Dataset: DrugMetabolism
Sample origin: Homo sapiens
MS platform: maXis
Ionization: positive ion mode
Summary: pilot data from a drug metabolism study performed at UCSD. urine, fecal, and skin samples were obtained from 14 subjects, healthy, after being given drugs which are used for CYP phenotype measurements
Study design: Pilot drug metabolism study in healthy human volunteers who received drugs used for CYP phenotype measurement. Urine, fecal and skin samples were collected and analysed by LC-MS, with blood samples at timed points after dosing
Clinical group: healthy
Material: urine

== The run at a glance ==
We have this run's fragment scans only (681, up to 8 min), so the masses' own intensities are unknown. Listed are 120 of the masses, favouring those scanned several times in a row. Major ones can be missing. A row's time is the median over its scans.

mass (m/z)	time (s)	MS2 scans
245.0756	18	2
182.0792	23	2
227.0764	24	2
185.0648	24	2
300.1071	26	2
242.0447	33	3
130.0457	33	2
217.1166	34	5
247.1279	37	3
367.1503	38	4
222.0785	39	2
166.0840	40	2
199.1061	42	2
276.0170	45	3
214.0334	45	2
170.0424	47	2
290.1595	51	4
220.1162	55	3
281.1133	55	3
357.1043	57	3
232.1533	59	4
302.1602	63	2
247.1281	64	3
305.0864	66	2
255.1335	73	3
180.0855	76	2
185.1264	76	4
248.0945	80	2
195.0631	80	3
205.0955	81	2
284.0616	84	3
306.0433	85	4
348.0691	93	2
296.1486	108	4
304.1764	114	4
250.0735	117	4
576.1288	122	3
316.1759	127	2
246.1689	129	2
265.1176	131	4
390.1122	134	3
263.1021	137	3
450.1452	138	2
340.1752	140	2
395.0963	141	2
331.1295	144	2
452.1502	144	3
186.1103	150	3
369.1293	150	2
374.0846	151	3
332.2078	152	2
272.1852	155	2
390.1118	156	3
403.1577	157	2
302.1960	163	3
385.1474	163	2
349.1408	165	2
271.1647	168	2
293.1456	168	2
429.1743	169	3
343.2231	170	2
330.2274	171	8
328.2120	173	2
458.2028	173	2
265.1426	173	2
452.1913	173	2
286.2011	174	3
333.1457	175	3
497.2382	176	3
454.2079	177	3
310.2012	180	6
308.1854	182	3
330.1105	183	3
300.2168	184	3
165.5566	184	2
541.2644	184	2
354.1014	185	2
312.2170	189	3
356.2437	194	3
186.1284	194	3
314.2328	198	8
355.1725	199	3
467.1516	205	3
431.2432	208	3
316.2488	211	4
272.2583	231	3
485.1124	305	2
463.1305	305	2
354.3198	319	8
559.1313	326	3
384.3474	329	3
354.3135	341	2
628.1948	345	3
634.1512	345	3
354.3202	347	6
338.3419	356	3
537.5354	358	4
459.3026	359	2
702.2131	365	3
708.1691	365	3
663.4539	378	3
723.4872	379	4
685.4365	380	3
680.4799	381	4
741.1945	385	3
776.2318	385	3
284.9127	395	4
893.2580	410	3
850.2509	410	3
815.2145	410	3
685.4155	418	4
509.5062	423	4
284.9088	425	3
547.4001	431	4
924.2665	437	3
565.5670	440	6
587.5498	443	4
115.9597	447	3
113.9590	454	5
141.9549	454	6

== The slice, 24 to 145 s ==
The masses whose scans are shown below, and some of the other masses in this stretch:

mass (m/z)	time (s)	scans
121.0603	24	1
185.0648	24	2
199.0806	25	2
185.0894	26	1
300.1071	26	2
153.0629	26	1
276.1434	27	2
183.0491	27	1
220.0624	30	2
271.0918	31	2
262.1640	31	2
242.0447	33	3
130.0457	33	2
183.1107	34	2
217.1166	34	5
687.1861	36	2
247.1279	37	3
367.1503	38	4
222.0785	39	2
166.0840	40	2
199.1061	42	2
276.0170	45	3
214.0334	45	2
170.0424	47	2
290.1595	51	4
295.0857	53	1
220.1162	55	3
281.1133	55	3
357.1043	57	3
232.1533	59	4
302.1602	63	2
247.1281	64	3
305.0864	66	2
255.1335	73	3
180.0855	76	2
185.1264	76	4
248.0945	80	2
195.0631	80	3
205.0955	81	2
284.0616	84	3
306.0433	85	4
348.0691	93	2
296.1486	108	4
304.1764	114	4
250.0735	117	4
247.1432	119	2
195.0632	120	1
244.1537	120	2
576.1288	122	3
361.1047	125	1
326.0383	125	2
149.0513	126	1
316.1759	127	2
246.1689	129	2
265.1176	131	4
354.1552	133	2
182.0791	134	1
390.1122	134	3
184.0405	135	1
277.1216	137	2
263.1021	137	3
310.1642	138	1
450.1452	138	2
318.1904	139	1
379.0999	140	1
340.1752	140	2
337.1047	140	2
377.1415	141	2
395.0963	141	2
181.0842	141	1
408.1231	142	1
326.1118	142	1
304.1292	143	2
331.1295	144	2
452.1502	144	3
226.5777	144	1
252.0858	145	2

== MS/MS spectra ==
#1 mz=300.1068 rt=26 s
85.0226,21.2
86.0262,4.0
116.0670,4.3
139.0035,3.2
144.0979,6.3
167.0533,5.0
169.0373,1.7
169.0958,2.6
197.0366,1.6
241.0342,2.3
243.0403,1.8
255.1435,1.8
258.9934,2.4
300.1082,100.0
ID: Best ion formula, uncertain: C13H18NO7+. This scan alone may not settle the call.

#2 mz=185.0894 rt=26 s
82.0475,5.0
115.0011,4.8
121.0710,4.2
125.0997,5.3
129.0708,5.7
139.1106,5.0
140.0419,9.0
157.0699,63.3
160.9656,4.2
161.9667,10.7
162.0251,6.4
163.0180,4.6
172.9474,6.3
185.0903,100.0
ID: Best ion formula, uncertain: C6H14N2NaO3+. Another ion of the same compound would help confirm this.

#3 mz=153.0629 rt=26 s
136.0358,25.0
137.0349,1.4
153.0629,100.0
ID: Best ion formula, uncertain: C5H10N2NaO2+. This scan alone may not settle the call.
Peaks:
- 153.0629: C5H10N2NaO2+ precursor
- 136.0358: C5H7NNaO2+ (NH3 lost)

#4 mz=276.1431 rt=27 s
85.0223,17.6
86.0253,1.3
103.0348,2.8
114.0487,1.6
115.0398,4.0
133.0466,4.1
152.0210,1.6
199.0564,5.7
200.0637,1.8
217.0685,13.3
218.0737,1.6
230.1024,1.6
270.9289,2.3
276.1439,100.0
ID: Best ion formula, uncertain: C12H22NO6+.

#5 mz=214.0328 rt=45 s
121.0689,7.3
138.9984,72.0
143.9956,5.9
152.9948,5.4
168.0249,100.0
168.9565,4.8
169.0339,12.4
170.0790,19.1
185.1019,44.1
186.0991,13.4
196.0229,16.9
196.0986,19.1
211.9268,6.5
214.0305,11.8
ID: Ion formula C8H8NO6+; adduct and structure open. This scan alone may not settle the call. Some main peaks are unassigned, so the spectrum may be mixed.

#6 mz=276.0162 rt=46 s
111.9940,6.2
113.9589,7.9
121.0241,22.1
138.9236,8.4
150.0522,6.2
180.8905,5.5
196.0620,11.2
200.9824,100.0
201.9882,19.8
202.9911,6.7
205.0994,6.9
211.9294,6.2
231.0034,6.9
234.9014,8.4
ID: Best ion formula, uncertain: C9H10NO7S+.
Peaks:
- 200.9824: C7H5O5S+ (C2H5NO2 lost)

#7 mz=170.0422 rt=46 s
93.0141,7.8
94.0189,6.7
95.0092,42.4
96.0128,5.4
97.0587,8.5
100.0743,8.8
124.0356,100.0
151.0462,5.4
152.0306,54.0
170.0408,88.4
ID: Ranked ion formulas (unconfirmed): C5H9NNaO4+, score 0.44. Mass differences fit H2O to 152.0306, CH2O2 to 124.0356, C2H5NO2 to 95.0092.

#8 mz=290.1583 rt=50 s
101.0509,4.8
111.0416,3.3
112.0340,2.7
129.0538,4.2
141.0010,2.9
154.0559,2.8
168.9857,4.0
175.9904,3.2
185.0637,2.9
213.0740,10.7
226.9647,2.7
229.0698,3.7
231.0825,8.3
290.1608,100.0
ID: Ion formula C13H24NO6+; adduct and structure open. This scan alone may not settle the call.

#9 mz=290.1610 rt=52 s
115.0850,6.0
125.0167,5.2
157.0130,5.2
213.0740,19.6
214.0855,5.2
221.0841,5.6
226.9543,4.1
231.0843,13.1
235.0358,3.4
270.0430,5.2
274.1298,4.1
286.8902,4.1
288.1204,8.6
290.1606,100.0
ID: Ion formula C13H24NO6+; adduct and structure open. This scan alone may not settle the call.

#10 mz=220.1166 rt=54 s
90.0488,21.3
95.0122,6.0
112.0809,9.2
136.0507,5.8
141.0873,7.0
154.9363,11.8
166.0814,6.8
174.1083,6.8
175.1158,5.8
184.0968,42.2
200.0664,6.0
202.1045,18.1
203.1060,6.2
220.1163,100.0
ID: Best ion formula, uncertain: C9H18NO5+.

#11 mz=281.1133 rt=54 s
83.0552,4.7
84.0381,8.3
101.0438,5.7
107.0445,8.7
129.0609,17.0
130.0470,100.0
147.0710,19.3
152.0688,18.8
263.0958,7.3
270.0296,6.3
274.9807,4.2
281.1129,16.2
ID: Ion formula C13H17N2O5+; adduct and structure open. This scan alone may not settle the call. Some main peaks are unassigned, so the spectrum may be mixed.

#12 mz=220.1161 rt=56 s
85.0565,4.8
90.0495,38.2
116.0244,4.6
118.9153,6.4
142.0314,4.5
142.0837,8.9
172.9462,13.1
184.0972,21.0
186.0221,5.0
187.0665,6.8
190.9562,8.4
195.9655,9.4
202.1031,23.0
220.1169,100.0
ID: Ion formula C9H18NO5+; adduct and structure open. This scan alone may not settle the call.

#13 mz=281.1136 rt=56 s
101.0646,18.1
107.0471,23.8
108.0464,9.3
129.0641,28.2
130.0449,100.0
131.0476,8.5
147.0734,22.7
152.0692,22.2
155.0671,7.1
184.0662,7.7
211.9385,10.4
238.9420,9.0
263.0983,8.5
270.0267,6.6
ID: Likely formula C13H16N2O5 ([M+H]+, ion C13H17N2O5+). Some main peaks are unassigned, so the spectrum may be mixed.

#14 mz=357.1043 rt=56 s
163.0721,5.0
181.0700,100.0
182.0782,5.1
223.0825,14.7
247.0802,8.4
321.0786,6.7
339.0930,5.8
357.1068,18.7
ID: Ranked ion formulas (unconfirmed): C13H17N4O8+, score 0.50. The first would be C13H16N4O8 as [M+H]+. If C13H17N4O8+: assigned ions: 339.0930 C13H15N4O7+, 321.0786 C13H13N4O6+, 163.0721 C5H11N2O4+. Mass differences fit C6H8O6 to 181.0700.

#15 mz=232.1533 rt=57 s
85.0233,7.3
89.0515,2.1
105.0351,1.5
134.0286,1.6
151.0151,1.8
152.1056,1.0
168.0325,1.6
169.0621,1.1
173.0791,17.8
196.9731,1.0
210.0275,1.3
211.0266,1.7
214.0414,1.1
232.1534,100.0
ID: Best ion formula, uncertain: C11H22NO4+.
Peaks:
- 232.1534: C11H22NO4+ precursor
- 173.0791: C8H13O4+ (C3H9N lost)
- 152.1056: C9H14NO+

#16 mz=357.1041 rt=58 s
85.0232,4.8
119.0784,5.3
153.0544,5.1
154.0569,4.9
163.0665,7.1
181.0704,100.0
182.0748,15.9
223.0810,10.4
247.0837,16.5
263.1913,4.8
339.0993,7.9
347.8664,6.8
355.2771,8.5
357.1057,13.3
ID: Ranked ion formulas (unconfirmed): C16H16F3N2O4+, score 0.08. Mass differences fit C6H8O6 to 181.0704.

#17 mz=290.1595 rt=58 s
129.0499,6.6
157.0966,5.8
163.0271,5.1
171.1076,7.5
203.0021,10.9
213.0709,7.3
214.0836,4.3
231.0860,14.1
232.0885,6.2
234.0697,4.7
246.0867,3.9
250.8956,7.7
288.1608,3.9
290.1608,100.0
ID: Best ion formula, uncertain: C13H24NO6+. This scan alone may not settle the call.

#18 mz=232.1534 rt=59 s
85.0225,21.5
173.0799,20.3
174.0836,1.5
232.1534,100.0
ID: Ion formula C11H22NO4+; adduct and structure open.

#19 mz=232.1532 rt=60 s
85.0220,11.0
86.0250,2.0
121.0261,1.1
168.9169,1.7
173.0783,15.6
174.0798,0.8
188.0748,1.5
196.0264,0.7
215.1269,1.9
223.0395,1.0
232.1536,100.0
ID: Ion formula C11H22NO4+; adduct and structure open. Likely class: Fatty Acyls.
Peaks:
- 232.1536: C11H22NO4+ precursor
- 215.1269: C11H19O4+ (NH3 lost)
- 173.0783: C8H13O4+ (C3H9N lost)

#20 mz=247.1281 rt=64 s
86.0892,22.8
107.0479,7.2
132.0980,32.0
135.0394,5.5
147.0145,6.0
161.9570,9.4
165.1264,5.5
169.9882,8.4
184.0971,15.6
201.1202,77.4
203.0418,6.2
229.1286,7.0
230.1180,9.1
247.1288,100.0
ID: Ion formula C10H19N2O5+; adduct and structure open. This scan alone may not settle the call.

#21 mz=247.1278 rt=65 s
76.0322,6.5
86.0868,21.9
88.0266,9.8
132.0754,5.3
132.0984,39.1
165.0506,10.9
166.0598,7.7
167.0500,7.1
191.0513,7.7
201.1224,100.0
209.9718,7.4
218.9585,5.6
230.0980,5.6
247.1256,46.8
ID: Likely formula C10H18N2O5 ([M+H]+, ion C10H19N2O5+).
Ranked candidates for C10H18N2O5 [M+H]+:
- 7% Asp-Ile, CCC(C)C(NC(=O)C(N)CC(=O)O)C(=O)O
- 4% aspartylleucine, CC(C)CC(NC(=O)C(N)CC(=O)O)C(=O)O
- 89% not listed
Peaks:
- 247.1256: C10H19N2O5+ precursor
- 201.1224: C9H17N2O3+ (CH2O2 lost)
- 165.0506: C4H9N2O5+ (C6H10 lost)

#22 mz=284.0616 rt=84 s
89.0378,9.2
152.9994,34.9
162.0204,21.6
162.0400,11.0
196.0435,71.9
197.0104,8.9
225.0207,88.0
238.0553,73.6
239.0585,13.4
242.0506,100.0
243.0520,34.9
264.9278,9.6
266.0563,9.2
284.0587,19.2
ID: Likely formula C9H17NO5S2 ([M+H]+, ion C9H18NO5S2+).
Ranked candidates for C9H17NO5S2 [M+H]+:
- 51% 2-acetamido-3-(2-ethylsulfonylethylsulfanyl)propanoic acid, CCS(=O)(=O)CCSCC(NC(C)=O)C(=O)O
- 3% CC(=O)NC(CSCCCS(C)(=O)=O)C(=O)O (in silico)
- 46% not listed
Peaks:
- 284.0587: C9H18NO5S2+ precursor
- 242.0506: C7H16NO4S2+ (C2H2O lost)
- 238.0553: C8H16NO3S2+ (CH2O2 lost)
- 162.0204: C5H8NO3S+ (C4H10O2S lost)
- 152.9994: C7H5O2S+
- 89.0378: C7H5+

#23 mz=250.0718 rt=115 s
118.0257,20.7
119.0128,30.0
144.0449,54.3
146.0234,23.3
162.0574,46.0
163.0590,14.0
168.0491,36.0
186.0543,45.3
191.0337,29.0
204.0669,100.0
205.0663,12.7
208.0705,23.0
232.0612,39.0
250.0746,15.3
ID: Likely formula C9H15NO5S ([M+H]+, ion C9H16NO5S+). Likely class: Carboxylic acids and derivatives.
Ranked candidates for C9H15NO5S [M+H]+:
- 32% CC(=O)NC(CSCC(C)C(=O)O)C(=O)O
- 7% CC(=O)NC(CSCCCC(=O)O)C(=O)O (in silico)
- 3% 3-[(2R)-2-acetamido-2-carboxyethyl]sulfanylbutanoic acid, CC(=O)NC(CSC(C)CC(=O)O)C(=O)O
- 58% not listed
Peaks:
- 250.0746: C9H16NO5S+ precursor
- 232.0612: C9H14NO4S+ (H2O lost)
- 204.0669: C8H14NO3S+ (CH2O2 lost)
- 162.0574: C6H12NO2S+ (C3H4O3 lost)
- 144.0449: C9H6NO+

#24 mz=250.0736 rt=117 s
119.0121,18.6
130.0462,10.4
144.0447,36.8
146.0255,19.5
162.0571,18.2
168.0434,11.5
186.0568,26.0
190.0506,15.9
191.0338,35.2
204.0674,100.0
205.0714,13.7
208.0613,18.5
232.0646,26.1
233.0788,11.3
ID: Likely formula C9H15NO5S ([M+H]+, ion C9H16NO5S+).
Ranked candidates for C9H15NO5S [M+H]+:
- 32% CC(=O)NC(CSCC(C)C(=O)O)C(=O)O
- 7% CC(=O)NC(CSCCCC(=O)O)C(=O)O (in silico)
- 3% 3-[(2R)-2-acetamido-2-carboxyethyl]sulfanylbutanoic acid, CC(=O)NC(CSC(C)CC(=O)O)C(=O)O
- 58% not listed
Peaks:
- 232.0646: C9H14NO4S+ (H2O lost)
- 208.0613: C7H14NO4S+ (C2H2O lost)
- 204.0674: C8H14NO3S+ (CH2O2 lost)
- 190.0506: C7H12NO3S+ (C2H4O2 lost)
- 186.0568: C8H12NO2S+ (CH2O2 + H2O lost)
- 162.0571: C6H12NO2S+ (C3H4O3 lost)
- 146.0255: C5H8NO2S+ (C4H8O3 lost)
- 144.0447: C9H6NO+

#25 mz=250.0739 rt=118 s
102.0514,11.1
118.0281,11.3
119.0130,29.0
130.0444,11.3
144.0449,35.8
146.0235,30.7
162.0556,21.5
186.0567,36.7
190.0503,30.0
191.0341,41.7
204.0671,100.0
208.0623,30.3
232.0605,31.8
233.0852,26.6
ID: Likely formula C9H15NO5S ([M+H]+, ion C9H16NO5S+). Likely class: Carboxylic acids and derivatives.
Ranked candidates for C9H15NO5S [M+H]+:
- 32% CC(=O)NC(CSCC(C)C(=O)O)C(=O)O
- 7% CC(=O)NC(CSCCCC(=O)O)C(=O)O (in silico)
- 3% 3-[(2R)-2-acetamido-2-carboxyethyl]sulfanylbutanoic acid, CC(=O)NC(CSC(C)CC(=O)O)C(=O)O
- 58% not listed
Peaks:
- 232.0605: C9H14NO4S+ (H2O lost)
- 208.0623: C7H14NO4S+ (C2H2O lost)
- 204.0671: C8H14NO3S+ (CH2O2 lost)
- 186.0567: C8H12NO2S+ (CH2O2 + H2O lost)
- 162.0556: C9H8NO2+
- 144.0449: C9H6NO+
- 118.0281: C7H4NO+

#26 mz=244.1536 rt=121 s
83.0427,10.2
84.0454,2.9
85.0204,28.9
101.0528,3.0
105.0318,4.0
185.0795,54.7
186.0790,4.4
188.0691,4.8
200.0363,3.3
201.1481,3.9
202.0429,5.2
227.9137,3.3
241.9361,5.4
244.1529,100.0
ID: Ion formula C12H22NO4+; adduct and structure open. Likely class: Fatty Acyls.
Peaks:
- 244.1529: C12H22NO4+ precursor
- 201.1481: C11H21O3+ (HNCO lost)
- 185.0795: C9H13O4+ (C3H9N lost)
- 105.0318: C7H5O+

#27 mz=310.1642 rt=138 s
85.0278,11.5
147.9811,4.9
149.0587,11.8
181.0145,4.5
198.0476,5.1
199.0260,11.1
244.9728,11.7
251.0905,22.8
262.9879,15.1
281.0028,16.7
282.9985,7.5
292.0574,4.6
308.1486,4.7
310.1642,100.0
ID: Best ion formula, uncertain: C16H24NO5+. This scan alone may not settle the call.

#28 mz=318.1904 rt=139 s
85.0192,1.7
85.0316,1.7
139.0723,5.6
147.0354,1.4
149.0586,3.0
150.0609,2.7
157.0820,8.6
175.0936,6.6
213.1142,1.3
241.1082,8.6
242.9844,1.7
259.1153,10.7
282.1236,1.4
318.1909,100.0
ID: A weak lead: CAR 8:1;O2, C15H27NO6, [M+H]+.

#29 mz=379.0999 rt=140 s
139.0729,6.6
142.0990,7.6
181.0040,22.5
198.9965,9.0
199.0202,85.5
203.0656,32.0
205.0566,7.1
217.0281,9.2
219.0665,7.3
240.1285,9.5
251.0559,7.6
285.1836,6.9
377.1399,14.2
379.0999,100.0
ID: Ranked ion formulas (unconfirmed): C17H20ClN4O2S+, score 0.15. Mass differences fit C6H8O6 to 203.0656.

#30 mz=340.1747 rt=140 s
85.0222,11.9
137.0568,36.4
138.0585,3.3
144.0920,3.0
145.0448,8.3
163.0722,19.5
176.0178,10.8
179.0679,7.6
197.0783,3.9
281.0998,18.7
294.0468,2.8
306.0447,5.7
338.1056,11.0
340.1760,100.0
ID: Best ion formula, uncertain: C17H26NO6+. This scan alone may not settle the call.

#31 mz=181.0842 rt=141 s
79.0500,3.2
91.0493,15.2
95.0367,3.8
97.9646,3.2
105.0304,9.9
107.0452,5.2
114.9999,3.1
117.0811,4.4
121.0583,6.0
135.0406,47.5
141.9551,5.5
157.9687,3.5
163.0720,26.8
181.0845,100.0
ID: Best ion formula, uncertain: C10H13O3+. This scan alone may not settle the call.

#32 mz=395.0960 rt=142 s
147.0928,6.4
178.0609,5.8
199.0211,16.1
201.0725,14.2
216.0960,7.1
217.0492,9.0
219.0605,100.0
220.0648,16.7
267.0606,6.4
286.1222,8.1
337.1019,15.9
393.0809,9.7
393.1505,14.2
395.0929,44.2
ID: Likely formula C16H20O10 ([M+Na]+, ion C16H20NaO10+). This scan alone may not settle the call.
Peaks:
- 395.0929: C16H20NaO10+ precursor
- 219.0605: C10H12NaO4+ (C6H8O6 lost)
- 217.0492: C12H9O4+
- 201.0725: C7H14NaO5+ (C9H6O5 lost)

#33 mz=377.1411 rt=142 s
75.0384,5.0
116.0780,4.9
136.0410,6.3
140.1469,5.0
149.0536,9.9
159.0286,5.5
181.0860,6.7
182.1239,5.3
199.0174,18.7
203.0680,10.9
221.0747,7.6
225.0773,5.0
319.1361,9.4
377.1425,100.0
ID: [M+H]+ of C17H20N4O6; best candidate, uncertain: Riboflavin, Cc1cc2nc3c(=O)[nH]c(=O)nc-3n(CC(O)C(O)C(O)CO)c2cc1C. This scan alone may not settle the call.
Ranked candidates for C17H20N4O6 [M+H]+:
- 64% Riboflavin, Cc1cc2nc3c(=O)[nH]c(=O)nc-3n(CC(O)C(O)C(O)CO)c2cc1C
- 4% Cc1cc2nc3[nH]c(=O)n(CC(O)C(O)C(O)CO)c(=O)c3nc2cc1C
- 3% Cc1ccc2c(nc3c(=O)[nH]c(=O)nc-3n2CC(O)C(O)C(O)CO)c1C
- 29% not listed
Peaks:
- 377.1425: C17H21N4O6+ precursor
- 319.1361: C15H19N4O4+ (C2H2O2 lost)
- 225.0773: C12H9N4O+ (C5H12O5 lost)
- 221.0747: C7H13N2O6+ (C10H8N2 lost)
- 181.0860: C10H13O3+ (C7H8N4O3 lost)
- 149.0536: C4H9N2O4+

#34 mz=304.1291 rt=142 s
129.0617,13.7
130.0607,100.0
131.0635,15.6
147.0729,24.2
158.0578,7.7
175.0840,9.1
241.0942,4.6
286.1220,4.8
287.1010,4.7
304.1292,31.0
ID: [M+H]+ of C15H17N3O4; best candidate, uncertain: indol-3-ylacetylglutamine, NC(=O)CCC(NC(=O)Cc1c[nH]c2ccccc12)C(=O)O. Likely class: Carboxylic acids and derivatives.
Ranked candidates for C15H17N3O4 [M+H]+:
- 66% indol-3-ylacetylglutamine, NC(=O)CCC(NC(=O)Cc1c[nH]c2ccccc12)C(=O)O
- 5% NC(=O)CCC(NC(=O)Cc1cc2ccccc2[nH]1)C(=O)O
- 29% not listed
Peaks:
- 304.1292: C15H18N3O4+ precursor
- 287.1010: C15H15N2O4+ (NH3 lost)
- 241.0942: C14H13N2O2+ (CH5NO2 lost)
- 158.0578: C10H8NO+ (C5H10N2O3 lost)
- 130.0607: C4H8N3O2+ (C11H10O2 lost)

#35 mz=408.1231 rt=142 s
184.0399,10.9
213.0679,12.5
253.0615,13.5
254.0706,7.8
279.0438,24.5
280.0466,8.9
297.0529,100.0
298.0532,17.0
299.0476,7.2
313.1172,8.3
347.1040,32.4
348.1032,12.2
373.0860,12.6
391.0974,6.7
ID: Best ion formula, uncertain: C18H22N3O6S+. Another ion of the same compound would help confirm this.
Peaks:
- 391.0974: C18H19N2O6S+ (NH3 lost)
- 373.0860: C18H17N2O5S+ (H2O + NH3 lost)
- 348.1032: C16H18N3O4S+ (C2H4O2 lost)
- 347.1040: C17H19N2O4S+ (CH3NO2 lost)
- 299.0476: C15H11N2O3S+
- 298.0532: C16H12NO3S+
- 297.0529: C12H13N2O5S+ (C6H9NO lost)

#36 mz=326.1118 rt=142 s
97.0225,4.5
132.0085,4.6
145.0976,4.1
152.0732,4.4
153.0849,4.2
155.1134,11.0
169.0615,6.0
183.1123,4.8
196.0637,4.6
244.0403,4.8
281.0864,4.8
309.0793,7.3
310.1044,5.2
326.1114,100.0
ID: Appears at about the same time as scan 34, and together they fit one molecule, C15H17N3O4, as [M+H]+ there and [M+Na]+ here. That would make the ion C15H17N3NaO4+.

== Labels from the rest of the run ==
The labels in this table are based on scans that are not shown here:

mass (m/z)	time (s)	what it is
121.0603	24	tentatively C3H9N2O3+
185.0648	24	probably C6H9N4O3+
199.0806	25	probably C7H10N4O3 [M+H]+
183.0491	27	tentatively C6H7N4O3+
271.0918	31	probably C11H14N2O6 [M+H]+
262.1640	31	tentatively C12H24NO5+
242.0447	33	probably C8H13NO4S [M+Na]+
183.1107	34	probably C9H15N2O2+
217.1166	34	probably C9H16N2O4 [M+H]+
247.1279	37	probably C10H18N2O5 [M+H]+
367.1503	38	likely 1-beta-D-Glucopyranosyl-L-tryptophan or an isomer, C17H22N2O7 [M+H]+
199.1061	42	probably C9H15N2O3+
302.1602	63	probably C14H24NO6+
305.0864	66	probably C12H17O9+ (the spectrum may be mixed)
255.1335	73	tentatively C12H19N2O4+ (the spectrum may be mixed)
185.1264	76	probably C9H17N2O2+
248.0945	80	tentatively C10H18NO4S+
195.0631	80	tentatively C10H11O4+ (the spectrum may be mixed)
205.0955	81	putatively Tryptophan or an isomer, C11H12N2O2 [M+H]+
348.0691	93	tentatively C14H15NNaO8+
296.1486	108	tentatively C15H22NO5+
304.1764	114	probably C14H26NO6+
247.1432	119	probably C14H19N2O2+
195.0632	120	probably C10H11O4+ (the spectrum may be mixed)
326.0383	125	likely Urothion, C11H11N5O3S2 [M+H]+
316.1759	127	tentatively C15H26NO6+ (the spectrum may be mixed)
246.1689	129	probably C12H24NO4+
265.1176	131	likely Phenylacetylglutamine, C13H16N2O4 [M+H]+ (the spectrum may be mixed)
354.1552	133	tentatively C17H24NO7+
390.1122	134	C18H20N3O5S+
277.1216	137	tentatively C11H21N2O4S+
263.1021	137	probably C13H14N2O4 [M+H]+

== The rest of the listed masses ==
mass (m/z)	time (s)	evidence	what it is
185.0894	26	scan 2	tentatively C6H14N2NaO3+
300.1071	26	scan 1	tentatively C13H18NO7+
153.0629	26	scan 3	tentatively C5H10N2NaO2+
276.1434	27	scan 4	tentatively C12H22NO6+
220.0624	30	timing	probably [M+H]+ of the molecule that gives 242.0447 (C8H13NO4S)
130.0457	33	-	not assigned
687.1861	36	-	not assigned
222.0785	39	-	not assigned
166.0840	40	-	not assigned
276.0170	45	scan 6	tentatively C9H10NO7S+
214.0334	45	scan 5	probably C8H8NO6+ (the spectrum may be mixed)
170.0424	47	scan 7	not assigned
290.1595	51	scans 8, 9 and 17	probably C13H24NO6+
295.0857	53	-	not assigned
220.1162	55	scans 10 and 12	tentatively C9H18NO5+
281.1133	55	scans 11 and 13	probably C13H16N2O5 [M+H]+ (the spectrum may be mixed)
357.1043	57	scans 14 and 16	not assigned
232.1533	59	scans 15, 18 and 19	tentatively C11H22NO4+
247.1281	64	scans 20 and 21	probably C10H18N2O5 [M+H]+
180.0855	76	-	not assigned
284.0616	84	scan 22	probably C9H17NO5S2 [M+H]+
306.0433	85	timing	probably [M+Na]+ of the molecule that gives 284.0616 (C9H17NO5S2)
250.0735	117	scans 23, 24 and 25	probably C9H15NO5S [M+H]+
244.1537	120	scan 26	C12H22NO4+
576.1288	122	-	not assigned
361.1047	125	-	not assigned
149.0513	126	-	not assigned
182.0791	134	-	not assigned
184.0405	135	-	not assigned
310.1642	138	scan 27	tentatively C16H24NO5+
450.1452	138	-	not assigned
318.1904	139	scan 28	tentatively CAR 8:1;O2, C15H27NO6 [M+H]+
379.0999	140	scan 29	not assigned
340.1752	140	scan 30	tentatively C17H26NO6+
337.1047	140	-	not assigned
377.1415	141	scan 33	tentatively Riboflavin, C17H20N4O6 [M+H]+
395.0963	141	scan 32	probably C16H20O10 [M+Na]+
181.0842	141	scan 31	tentatively C10H13O3+
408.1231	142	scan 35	tentatively C18H22N3O6S+
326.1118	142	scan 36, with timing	probably [M+Na]+ of the molecule that gives 304.1292 (tentatively indol-3-ylacetylglutamine)
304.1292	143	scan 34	tentatively indol-3-ylacetylglutamine, C15H17N3O4 [M+H]+
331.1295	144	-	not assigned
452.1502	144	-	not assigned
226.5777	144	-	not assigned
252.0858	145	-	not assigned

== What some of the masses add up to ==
- At 33 s, 2 masses probably come from one molecule, C8H13NO4S: 242.0447 [M+Na]+ and 220.0624 [M+H]+.
- At 84 s, 2 masses probably come from one molecule, C9H17NO5S2: 284.0616 [M+H]+ and 306.0433 [M+Na]+.
- At 143 s, 2 masses probably come from one molecule, tentatively indol-3-ylacetylglutamine (C15H17N3O4): 304.1292 [M+H]+ and 326.1118 [M+Na]+.